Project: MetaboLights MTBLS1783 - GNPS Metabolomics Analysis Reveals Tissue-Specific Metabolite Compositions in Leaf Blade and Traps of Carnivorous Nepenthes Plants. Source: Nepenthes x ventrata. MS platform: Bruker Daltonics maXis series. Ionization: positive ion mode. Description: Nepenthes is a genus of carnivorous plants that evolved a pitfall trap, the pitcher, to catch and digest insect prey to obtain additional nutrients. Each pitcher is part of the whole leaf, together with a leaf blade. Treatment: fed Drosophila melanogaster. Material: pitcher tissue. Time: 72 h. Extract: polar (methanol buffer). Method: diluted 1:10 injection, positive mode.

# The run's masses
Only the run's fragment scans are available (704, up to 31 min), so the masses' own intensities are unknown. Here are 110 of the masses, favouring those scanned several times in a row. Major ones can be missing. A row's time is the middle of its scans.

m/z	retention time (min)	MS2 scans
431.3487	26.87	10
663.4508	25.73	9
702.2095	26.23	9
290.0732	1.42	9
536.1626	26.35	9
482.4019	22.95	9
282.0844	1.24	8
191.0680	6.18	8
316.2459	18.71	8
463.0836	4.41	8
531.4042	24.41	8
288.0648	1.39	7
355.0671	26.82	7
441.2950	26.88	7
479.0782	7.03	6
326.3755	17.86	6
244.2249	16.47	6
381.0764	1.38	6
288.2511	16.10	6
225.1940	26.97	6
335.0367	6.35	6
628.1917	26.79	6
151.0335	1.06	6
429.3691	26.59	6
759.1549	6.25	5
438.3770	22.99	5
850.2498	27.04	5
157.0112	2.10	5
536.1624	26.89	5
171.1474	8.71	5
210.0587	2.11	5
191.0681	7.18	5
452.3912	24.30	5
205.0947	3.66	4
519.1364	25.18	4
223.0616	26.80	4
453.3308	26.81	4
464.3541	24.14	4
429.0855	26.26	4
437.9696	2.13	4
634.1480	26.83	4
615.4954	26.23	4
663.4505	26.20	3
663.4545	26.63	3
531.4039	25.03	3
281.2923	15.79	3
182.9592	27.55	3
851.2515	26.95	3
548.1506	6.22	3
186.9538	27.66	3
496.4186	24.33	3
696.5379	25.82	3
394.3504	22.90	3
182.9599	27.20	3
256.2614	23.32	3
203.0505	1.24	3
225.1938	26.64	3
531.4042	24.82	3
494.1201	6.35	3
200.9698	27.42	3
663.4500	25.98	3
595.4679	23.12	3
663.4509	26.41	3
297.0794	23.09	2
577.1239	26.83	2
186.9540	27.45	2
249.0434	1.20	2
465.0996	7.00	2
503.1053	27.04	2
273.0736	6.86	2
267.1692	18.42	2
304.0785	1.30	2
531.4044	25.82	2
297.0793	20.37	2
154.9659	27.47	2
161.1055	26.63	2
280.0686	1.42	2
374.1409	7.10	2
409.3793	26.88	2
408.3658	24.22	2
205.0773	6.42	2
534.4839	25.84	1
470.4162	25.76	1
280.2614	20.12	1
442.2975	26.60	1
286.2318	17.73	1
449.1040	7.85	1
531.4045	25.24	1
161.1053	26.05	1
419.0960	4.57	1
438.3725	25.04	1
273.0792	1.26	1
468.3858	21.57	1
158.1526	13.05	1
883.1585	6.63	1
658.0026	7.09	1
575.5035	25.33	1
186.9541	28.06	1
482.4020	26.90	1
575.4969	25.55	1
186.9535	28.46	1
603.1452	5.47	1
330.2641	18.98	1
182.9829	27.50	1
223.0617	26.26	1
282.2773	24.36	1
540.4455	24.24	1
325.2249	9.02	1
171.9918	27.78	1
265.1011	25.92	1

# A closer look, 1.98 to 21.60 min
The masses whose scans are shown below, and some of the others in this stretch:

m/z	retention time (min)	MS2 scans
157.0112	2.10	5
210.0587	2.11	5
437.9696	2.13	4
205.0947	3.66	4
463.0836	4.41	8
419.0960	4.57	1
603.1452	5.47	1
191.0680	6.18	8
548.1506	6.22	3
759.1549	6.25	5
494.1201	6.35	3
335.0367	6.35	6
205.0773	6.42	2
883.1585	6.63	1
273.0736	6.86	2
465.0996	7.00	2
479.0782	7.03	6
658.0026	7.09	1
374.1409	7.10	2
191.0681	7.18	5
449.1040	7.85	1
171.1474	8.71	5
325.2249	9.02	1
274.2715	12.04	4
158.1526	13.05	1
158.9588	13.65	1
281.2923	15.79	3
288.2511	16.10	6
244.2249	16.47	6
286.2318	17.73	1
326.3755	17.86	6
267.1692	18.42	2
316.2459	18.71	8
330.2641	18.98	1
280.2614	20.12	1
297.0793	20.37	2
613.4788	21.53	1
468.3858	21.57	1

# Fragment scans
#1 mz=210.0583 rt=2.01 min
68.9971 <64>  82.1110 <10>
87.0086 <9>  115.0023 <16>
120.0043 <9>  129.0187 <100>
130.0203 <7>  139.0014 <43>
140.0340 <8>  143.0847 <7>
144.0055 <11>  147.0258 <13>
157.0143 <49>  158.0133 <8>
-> Likely Citric acid, O=C(O)CC(O)(CC(=O)O)C(=O)O (C6H8O7, [M+NH4]+). Estimated probability 0.80.
Fragment ions:
  144.0055: C5H4O5+•
  129.0187: C5H5O4+
  115.0023: C4H3O4+
  87.0086: C3H3O3+ loss of C3H9NO4
  68.9971: C3HO2+
Possible structures for C6H8O7 [M+NH4]+ (probability):
  Citric acid, O=C(O)CC(O)(CC(=O)O)C(=O)O: 80%
  none of these: 20%

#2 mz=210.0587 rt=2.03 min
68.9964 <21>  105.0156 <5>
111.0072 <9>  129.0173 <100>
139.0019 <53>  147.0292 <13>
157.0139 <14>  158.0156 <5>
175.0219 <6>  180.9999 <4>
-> Likely Citric acid, O=C(O)CC(O)(CC(=O)O)C(=O)O (C6H8O7, [M+NH4]+). Estimated probability 0.82. Class: Carboxylic acids and derivatives.
Fragment ions:
  157.0139: C6H5O5+ loss of 2 H2O + NH3
  147.0292: C5H7O5+ loss of CH5NO2
  129.0173: C5H5O4+
  111.0072: C5H3O3+
  68.9964: C3HO2+
Possible structures for C6H8O7 [M+NH4]+ (probability):
  Citric acid, O=C(O)CC(O)(CC(=O)O)C(=O)O: 82%
  none of these: 18%

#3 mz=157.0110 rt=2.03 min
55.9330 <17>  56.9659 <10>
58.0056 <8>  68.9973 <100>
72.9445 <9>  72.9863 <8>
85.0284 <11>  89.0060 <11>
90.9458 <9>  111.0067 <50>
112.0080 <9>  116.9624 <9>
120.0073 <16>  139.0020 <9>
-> Comes out with scan 1, and together they fit one molecule, C6H8O7, as [M+NH4]+ there and [M+H-2H2O]+ here. From this scan alone: Neutral losses: CH2O2 to 111.0067. Small ions: 85.0284 C4H5O2+.

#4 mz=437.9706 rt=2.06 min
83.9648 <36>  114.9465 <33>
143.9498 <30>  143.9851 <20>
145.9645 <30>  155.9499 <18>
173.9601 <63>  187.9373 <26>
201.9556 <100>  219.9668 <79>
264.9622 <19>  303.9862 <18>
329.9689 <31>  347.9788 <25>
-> Reads as inorganic or metal-containing ion. This scan alone may not settle the call. Estimated probability 0.61.

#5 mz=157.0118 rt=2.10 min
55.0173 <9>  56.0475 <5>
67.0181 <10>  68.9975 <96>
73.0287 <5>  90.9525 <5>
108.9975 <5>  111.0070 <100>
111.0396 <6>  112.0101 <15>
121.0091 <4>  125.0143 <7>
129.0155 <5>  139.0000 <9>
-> Elutes with scan 1, and the two masses fit one molecule, C6H8O7, as [M+NH4]+ there and [M+H-2H2O]+ here. That would make the ion C6H5O5+.
Fragment ions:
  111.0070: C5H3O3+ loss of CH2O2
  73.0287: C3H5O2+ loss of C3O3
  68.9975: C3HO2+ loss of C3H4O3
  67.0181: C4H3O+ loss of C2H2O4
  55.0173: C3H3O+ loss of C3H2O4
Possible structures for C6H4O5 [M+H]+ (probability):
  4-hydroxy-6-oxopyran-2-carboxylic acid, O=C(O)c1cc(O)cc(=O)o1: 19%
  2-hydroxy-6-oxopyran-4-carboxylic acid, O=C(O)c1cc(O)oc(=O)c1: 8%
  none of these: 73%

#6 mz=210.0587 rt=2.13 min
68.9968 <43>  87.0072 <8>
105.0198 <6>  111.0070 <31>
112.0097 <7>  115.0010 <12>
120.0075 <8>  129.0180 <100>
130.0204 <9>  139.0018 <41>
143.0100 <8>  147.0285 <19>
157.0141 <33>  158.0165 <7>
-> Likely Citric acid, O=C(O)CC(O)(CC(=O)O)C(=O)O (C6H8O7, [M+NH4]+). Estimated probability 0.81.
Fragment ions:
  157.0141: C6H5O5+ loss of 2 H2O + NH3
  147.0285: C5H7O5+ loss of CH5NO2
  129.0180: C5H5O4+
  111.0070: C5H3O3+
  87.0072: C3H3O3+ loss of C3H9NO4
  68.9968: C3HO2+
Possible structures for C6H8O7 [M+NH4]+ (probability):
  Citric acid, O=C(O)CC(O)(CC(=O)O)C(=O)O: 81%
  none of these: 19%

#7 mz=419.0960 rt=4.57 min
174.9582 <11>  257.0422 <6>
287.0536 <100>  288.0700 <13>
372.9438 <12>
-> Best ion formula, uncertain: C20H19O10+. Estimated probability 0.50. Class: Flavonoids.
Fragment ions:
  287.0536: C15H11O6+ loss of C5H8O4
  257.0422: C14H9O5+ loss of C6H10O5
Possible structures (probability):
  Oc1cc(OC2OCC(O)C(O)C2O)c2cc(O)c(-c3ccc(O)c(O)c3)[o+]c2c1 as [M]+: 24%
  O=c1cc2oc(-c3ccc(O)c(O)c3)c(OC3OCC(O)C(O)C3O)cc-2c(O)c1 as [M+H]+: 3%
  none of these: 73%

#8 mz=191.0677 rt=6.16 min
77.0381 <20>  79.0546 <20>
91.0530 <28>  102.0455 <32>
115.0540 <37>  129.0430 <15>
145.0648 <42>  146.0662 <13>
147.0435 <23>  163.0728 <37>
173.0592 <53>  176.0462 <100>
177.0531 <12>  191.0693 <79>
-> Neutral losses: CO to 163.0728. Small ions: 79.0546 C6H7+, 77.0381 C6H5+.

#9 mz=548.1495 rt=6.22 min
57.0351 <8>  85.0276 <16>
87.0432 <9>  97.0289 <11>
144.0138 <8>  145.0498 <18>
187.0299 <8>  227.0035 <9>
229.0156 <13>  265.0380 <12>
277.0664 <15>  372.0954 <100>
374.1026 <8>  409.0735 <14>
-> Small ions: 97.0289 C5H5O2+, 87.0432 C4H7O2+.

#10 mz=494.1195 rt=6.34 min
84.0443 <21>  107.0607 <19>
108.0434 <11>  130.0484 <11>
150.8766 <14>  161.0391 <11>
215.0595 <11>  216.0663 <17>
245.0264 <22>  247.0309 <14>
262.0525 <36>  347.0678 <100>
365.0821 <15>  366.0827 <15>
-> Ion C21H24N3O9S+, likely [M+H]+ of C21H23N3O9S; structure open. This scan alone may not settle the call. Estimated probability 0.76.
Fragment ions:
  262.0525: C13H12NO3S+
  245.0264: C13H9O3S+
  216.0663: C12H10NO3+
  130.0484: C5H8NO3+
  108.0434: C6H6NO+
  107.0607: C6H7N2+
  84.0443: C4H6NO+
Possible structures for C21H23N3O9S [M+H]+ (probability):
  CC1=C(SCC(NC(=O)CCC(N)C(=O)O)C(=O)NCC(=O)O)C(=O)c2c(O)cccc2C1=O: 36%
  none of these: 64%

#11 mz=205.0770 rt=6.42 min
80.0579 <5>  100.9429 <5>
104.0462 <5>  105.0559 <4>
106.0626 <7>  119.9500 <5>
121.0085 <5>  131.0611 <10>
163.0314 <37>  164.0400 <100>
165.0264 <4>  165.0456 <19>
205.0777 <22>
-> Ion C11H13N2S+, likely [M+H]+ of C11H12N2S; structure open. This scan alone may not settle the call. Estimated probability 0.75.
Fragment ions:
  205.0777: precursor
  164.0400: C8H8N2S+•
  163.0314: C8H7N2S+ loss of C3H6
  131.0611: C8H7N2+ loss of C3H6S
Possible structures for C11H12N2S [M+H]+ (probability):
  6-methyl-2-prop-2-enylsulfanyl-1H-benzimidazole, C=CCSc1nc2ccc(C)cc2[nH]1: 15%
  none of these: 85%

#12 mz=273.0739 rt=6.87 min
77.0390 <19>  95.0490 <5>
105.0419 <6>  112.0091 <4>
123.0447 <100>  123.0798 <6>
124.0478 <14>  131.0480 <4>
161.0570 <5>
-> Ion formula C15H13O5+; adduct and structure open. This scan alone may not settle the call. Estimated probability 0.94.
Fragment ions:
  131.0480: C9H7O+ loss of C6H6O4
  123.0447: C7H7O2+ loss of C8H6O3
  95.0490: C6H7O+ loss of C9H6O4
  77.0390: C6H5+ loss of C9H8O5
Possible structures for C15H12O5 [M+H]+ (probability):
  Naringenin chalcone, O=C(C=Cc1ccc(O)cc1)c1c(O)cc(O)cc1O: 21%
  naringenin, O=C1CC(c2ccc(O)cc2)Oc2cc(O)cc(O)c21: 6%
  none of these: 73%

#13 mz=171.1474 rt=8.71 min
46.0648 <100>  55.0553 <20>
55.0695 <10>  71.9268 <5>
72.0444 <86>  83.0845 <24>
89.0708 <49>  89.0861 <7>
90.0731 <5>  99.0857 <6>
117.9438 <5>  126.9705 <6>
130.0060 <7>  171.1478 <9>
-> Likely 3-Cyclohexyl-1,1-dimethylurea, CN(C)C(=O)NC1CCCCC1 (C9H18N2O, [M+H]+). Estimated probability 0.80.
Fragment ions:
  171.1478: precursor
  89.0708: C3H9N2O+ loss of C6H10
  83.0845: C6H11+ (*C1CCCCC1)
  72.0444: C3H6NO+ loss of C6H13N
  55.0553: C4H7+ loss of C5H12N2O
  46.0648: C2H8N+ loss of C7H11NO
Possible structures for C9H18N2O [M+H]+ (probability):
  3-Cyclohexyl-1,1-dimethylurea, CN(C)C(=O)NC1CCCCC1: 80%
  none of these: 20%

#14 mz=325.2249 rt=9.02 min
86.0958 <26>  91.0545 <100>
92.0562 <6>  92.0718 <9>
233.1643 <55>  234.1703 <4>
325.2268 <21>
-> Likely Denatonium, CC[N+](CC)(CC(=O)Nc1c(C)cccc1C)Cc1ccccc1 or a close isomer (C21H29N2O, [M]+). Estimated probability 0.89.
Fragment ions:
  325.2268: precursor
  233.1643: C14H21N2O+ loss of C7H8
  91.0545: C7H7+
  86.0958: C5H12N+
Possible structures for C21H29N2O [M]+ (probability):
  Denatonium, CC[N+](CC)(CC(=O)Nc1c(C)cccc1C)Cc1ccccc1: 49%
  none of these: 51%

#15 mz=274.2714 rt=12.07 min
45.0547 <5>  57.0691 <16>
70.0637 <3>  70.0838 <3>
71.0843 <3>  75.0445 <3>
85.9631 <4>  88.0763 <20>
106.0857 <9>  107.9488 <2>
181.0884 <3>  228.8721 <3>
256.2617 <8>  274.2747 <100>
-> Ion C16H36NO2+, likely [M+H]+ of C16H35NO2; structure open. Estimated probability 0.86.
Fragment ions:
  274.2747: precursor
  256.2617: C16H34NO+ loss of H2O
  106.0857: C4H12NO2+ loss of C12H24
  88.0763: C4H10NO+ loss of C12H26O
  75.0445: C3H7O2+ loss of C13H29N
  71.0843: C5H11+
  70.0637: C4H8N+
  57.0691: C4H9+
Possible structures (probability):
  Lauryldiethanolamine, CCCCCCCCCCCCN(CCO)CCO as [M+H]+: 33%
  Palmitic acid, CCCCCCCCCCCCCCCC(=O)O as [M+NH4]+: 4%
  none of these: 63%

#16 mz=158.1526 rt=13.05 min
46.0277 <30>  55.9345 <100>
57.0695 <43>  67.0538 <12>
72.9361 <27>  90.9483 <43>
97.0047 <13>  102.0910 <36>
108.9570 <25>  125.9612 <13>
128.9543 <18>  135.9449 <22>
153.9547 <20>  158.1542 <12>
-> Ion C9H20NO+, likely [M+H]+ of C9H19NO; structure open. Much of the strong signal is not assigned to this ion.

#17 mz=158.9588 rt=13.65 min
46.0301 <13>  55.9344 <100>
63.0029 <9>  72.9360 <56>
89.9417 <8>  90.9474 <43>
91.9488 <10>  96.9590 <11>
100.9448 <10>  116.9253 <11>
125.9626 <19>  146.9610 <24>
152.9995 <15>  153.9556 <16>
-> Reads as inorganic or metal-containing ion. Estimated probability 0.80.

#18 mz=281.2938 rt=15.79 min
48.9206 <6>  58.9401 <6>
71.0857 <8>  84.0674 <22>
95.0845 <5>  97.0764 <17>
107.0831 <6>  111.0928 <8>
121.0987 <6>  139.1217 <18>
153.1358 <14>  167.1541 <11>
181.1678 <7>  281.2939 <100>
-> Best ion formula, uncertain: C18H37N2+. This scan alone may not settle the call. Estimated probability 0.86.
Fragment ions:
  281.2939: precursor
  167.1541: C10H19N2+ loss of C8H18
  139.1217: C8H15N2+ loss of C10H22
  97.0764: C5H9N2+ loss of C13H28
  95.0845: C7H11+ loss of C11H26N2
  71.0857: C5H11+
Possible structures for C18H36N2 [M+H]+ (probability):
  2-pentadecyl-4,5-dihydro-1H-imidazole, CCCCCCCCCCCCCCCC1=NCCN1: 16%
  none of these: 84%

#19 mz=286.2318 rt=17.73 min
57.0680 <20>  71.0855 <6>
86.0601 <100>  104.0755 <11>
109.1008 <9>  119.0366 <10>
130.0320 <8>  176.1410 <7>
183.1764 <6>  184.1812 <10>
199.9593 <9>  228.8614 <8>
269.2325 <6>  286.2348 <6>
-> Small ions: 109.1008 C8H13+, 86.0601 C4H8NO+, 71.0855 C5H11+.

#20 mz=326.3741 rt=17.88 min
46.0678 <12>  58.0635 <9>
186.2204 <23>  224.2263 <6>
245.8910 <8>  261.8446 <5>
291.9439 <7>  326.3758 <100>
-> Best ion formula, uncertain: C22H48N+. This scan alone may not settle the call.

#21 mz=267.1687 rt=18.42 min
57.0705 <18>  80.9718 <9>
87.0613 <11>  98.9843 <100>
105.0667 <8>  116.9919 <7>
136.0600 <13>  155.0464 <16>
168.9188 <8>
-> Likely Tributyl phosphate, CCCCOP(=O)(OCCCC)OCCCC (C12H27O4P, [M+H]+). Estimated probability 0.71.
Fragment ions:
  155.0464: C4H12O4P+ loss of C8H16
  98.9843: H4O4P+ loss of C12H24
  57.0705: C4H9+ (*CCCC)
Possible structures for C12H27O4P [M+H]+ (probability):
  Tributyl phosphate, CCCCOP(=O)(OCCCC)OCCCC: 71%
  Triisobutyl phosphate, CC(C)COP(=O)(OCC(C)C)OCC(C)C: 6%
  none of these: 23%

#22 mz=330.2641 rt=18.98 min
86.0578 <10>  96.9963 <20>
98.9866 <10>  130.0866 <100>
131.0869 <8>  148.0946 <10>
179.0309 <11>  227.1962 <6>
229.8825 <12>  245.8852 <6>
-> Best ion formula, uncertain: C18H36NO4+. Estimated probability 0.78.
Fragment ions:
  130.0866: C6H12NO2+

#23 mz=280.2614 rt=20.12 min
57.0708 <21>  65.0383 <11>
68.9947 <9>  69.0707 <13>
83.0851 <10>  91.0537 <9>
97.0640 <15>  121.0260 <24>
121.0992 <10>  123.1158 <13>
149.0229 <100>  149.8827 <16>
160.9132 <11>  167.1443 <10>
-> Best ion formula, uncertain: C18H34NO+. This scan alone may not settle the call. Much of the strong signal is not assigned to this ion.

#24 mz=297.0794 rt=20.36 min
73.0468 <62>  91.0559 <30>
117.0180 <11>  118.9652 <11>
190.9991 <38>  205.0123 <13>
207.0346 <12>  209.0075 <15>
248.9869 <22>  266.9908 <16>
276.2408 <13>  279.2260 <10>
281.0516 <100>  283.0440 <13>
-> Reads as siloxane background ion. Estimated probability 0.95.

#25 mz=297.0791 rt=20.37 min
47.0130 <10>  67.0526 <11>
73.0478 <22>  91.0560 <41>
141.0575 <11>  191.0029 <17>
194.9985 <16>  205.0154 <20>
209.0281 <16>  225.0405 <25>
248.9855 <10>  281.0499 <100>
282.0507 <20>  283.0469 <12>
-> Reads as siloxane background ion. Estimated probability 0.70.

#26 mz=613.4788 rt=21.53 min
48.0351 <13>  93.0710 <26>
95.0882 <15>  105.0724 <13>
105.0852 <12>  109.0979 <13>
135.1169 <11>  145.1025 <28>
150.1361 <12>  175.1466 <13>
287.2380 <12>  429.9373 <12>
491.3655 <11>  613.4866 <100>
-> Best ion formula, uncertain: C39H65O5+.

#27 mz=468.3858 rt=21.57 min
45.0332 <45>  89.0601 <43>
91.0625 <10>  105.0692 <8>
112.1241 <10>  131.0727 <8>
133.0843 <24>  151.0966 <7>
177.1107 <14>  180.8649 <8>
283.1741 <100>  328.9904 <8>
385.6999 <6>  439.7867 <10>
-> Ion C24H54NO7+, likely [M+NH4]+ of C24H50O7; structure open. Estimated probability 0.71.
Fragment ions:
  283.1741: C12H27O7+ loss of C12H27N
  151.0966: C6H15O4+
  105.0692: C8H9+
  45.0332: C2H5O+
Possible structures for C24H50O7 [M+NH4]+ (probability):
  Hexaethylene glycol monododecyl ether, CCCCCCCCCCCCOCCOCCOCCOCCOCCOCCO: 39%
  none of these: 61%

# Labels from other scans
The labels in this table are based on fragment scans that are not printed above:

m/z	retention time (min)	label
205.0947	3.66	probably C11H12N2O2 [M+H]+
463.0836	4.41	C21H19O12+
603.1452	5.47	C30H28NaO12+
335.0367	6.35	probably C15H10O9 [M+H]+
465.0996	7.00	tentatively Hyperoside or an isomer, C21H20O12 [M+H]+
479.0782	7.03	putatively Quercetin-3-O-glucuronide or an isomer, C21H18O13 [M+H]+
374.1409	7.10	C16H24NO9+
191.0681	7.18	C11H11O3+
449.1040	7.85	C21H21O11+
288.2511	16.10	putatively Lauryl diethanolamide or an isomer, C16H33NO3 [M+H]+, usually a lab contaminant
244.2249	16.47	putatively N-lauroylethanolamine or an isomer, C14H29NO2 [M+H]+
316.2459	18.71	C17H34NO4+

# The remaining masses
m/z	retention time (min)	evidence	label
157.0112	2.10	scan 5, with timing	probably [M+H-2H2O]+ of the molecule that gives 210.0587 (likely Citric acid)
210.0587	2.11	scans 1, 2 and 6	likely Citric acid, C6H8O7 [M+NH4]+
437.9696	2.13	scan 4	probably an inorganic or metal-containing ion
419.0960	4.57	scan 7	tentatively C20H19O10+
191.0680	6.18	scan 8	unlabelled
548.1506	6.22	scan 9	unlabelled
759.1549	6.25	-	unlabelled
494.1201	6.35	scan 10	probably C21H23N3O9S [M+H]+
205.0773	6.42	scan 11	probably C11H12N2S [M+H]+
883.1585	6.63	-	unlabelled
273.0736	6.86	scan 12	probably C15H13O5+
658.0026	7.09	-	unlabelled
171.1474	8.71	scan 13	likely 3-Cyclohexyl-1,1-dimethylurea, C9H18N2O [M+H]+
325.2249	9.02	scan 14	likely Denatonium or an isomer, C21H29N2O [M]+, usually a lab contaminant
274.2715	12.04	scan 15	probably C16H35NO2 [M+H]+
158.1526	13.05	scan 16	probably C9H19NO [M+H]+ (the spectrum may be mixed)
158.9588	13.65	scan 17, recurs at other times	probably an inorganic or metal-containing ion (perhaps background, or a peak's tail)
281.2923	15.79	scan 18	tentatively C18H37N2+
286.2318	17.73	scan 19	unlabelled
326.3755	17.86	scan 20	tentatively C22H48N+
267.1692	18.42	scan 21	likely Tributyl phosphate, C12H27O4P [M+H]+, usually a lab contaminant
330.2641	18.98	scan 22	tentatively C18H36NO4+
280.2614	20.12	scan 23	tentatively C18H34NO+ (the spectrum may be mixed)
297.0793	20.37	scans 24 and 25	probably a siloxane background ion
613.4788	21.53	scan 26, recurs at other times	tentatively C39H65O5+ (perhaps background, or a peak's tail)
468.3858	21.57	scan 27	probably C24H50O7 [M+NH4]+

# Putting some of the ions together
- At 2.11 min, 2 masses probably come from one molecule, likely Citric acid (C6H8O7): 210.0587 [M+NH4]+ and 157.0112 [M+H-2H2O]+.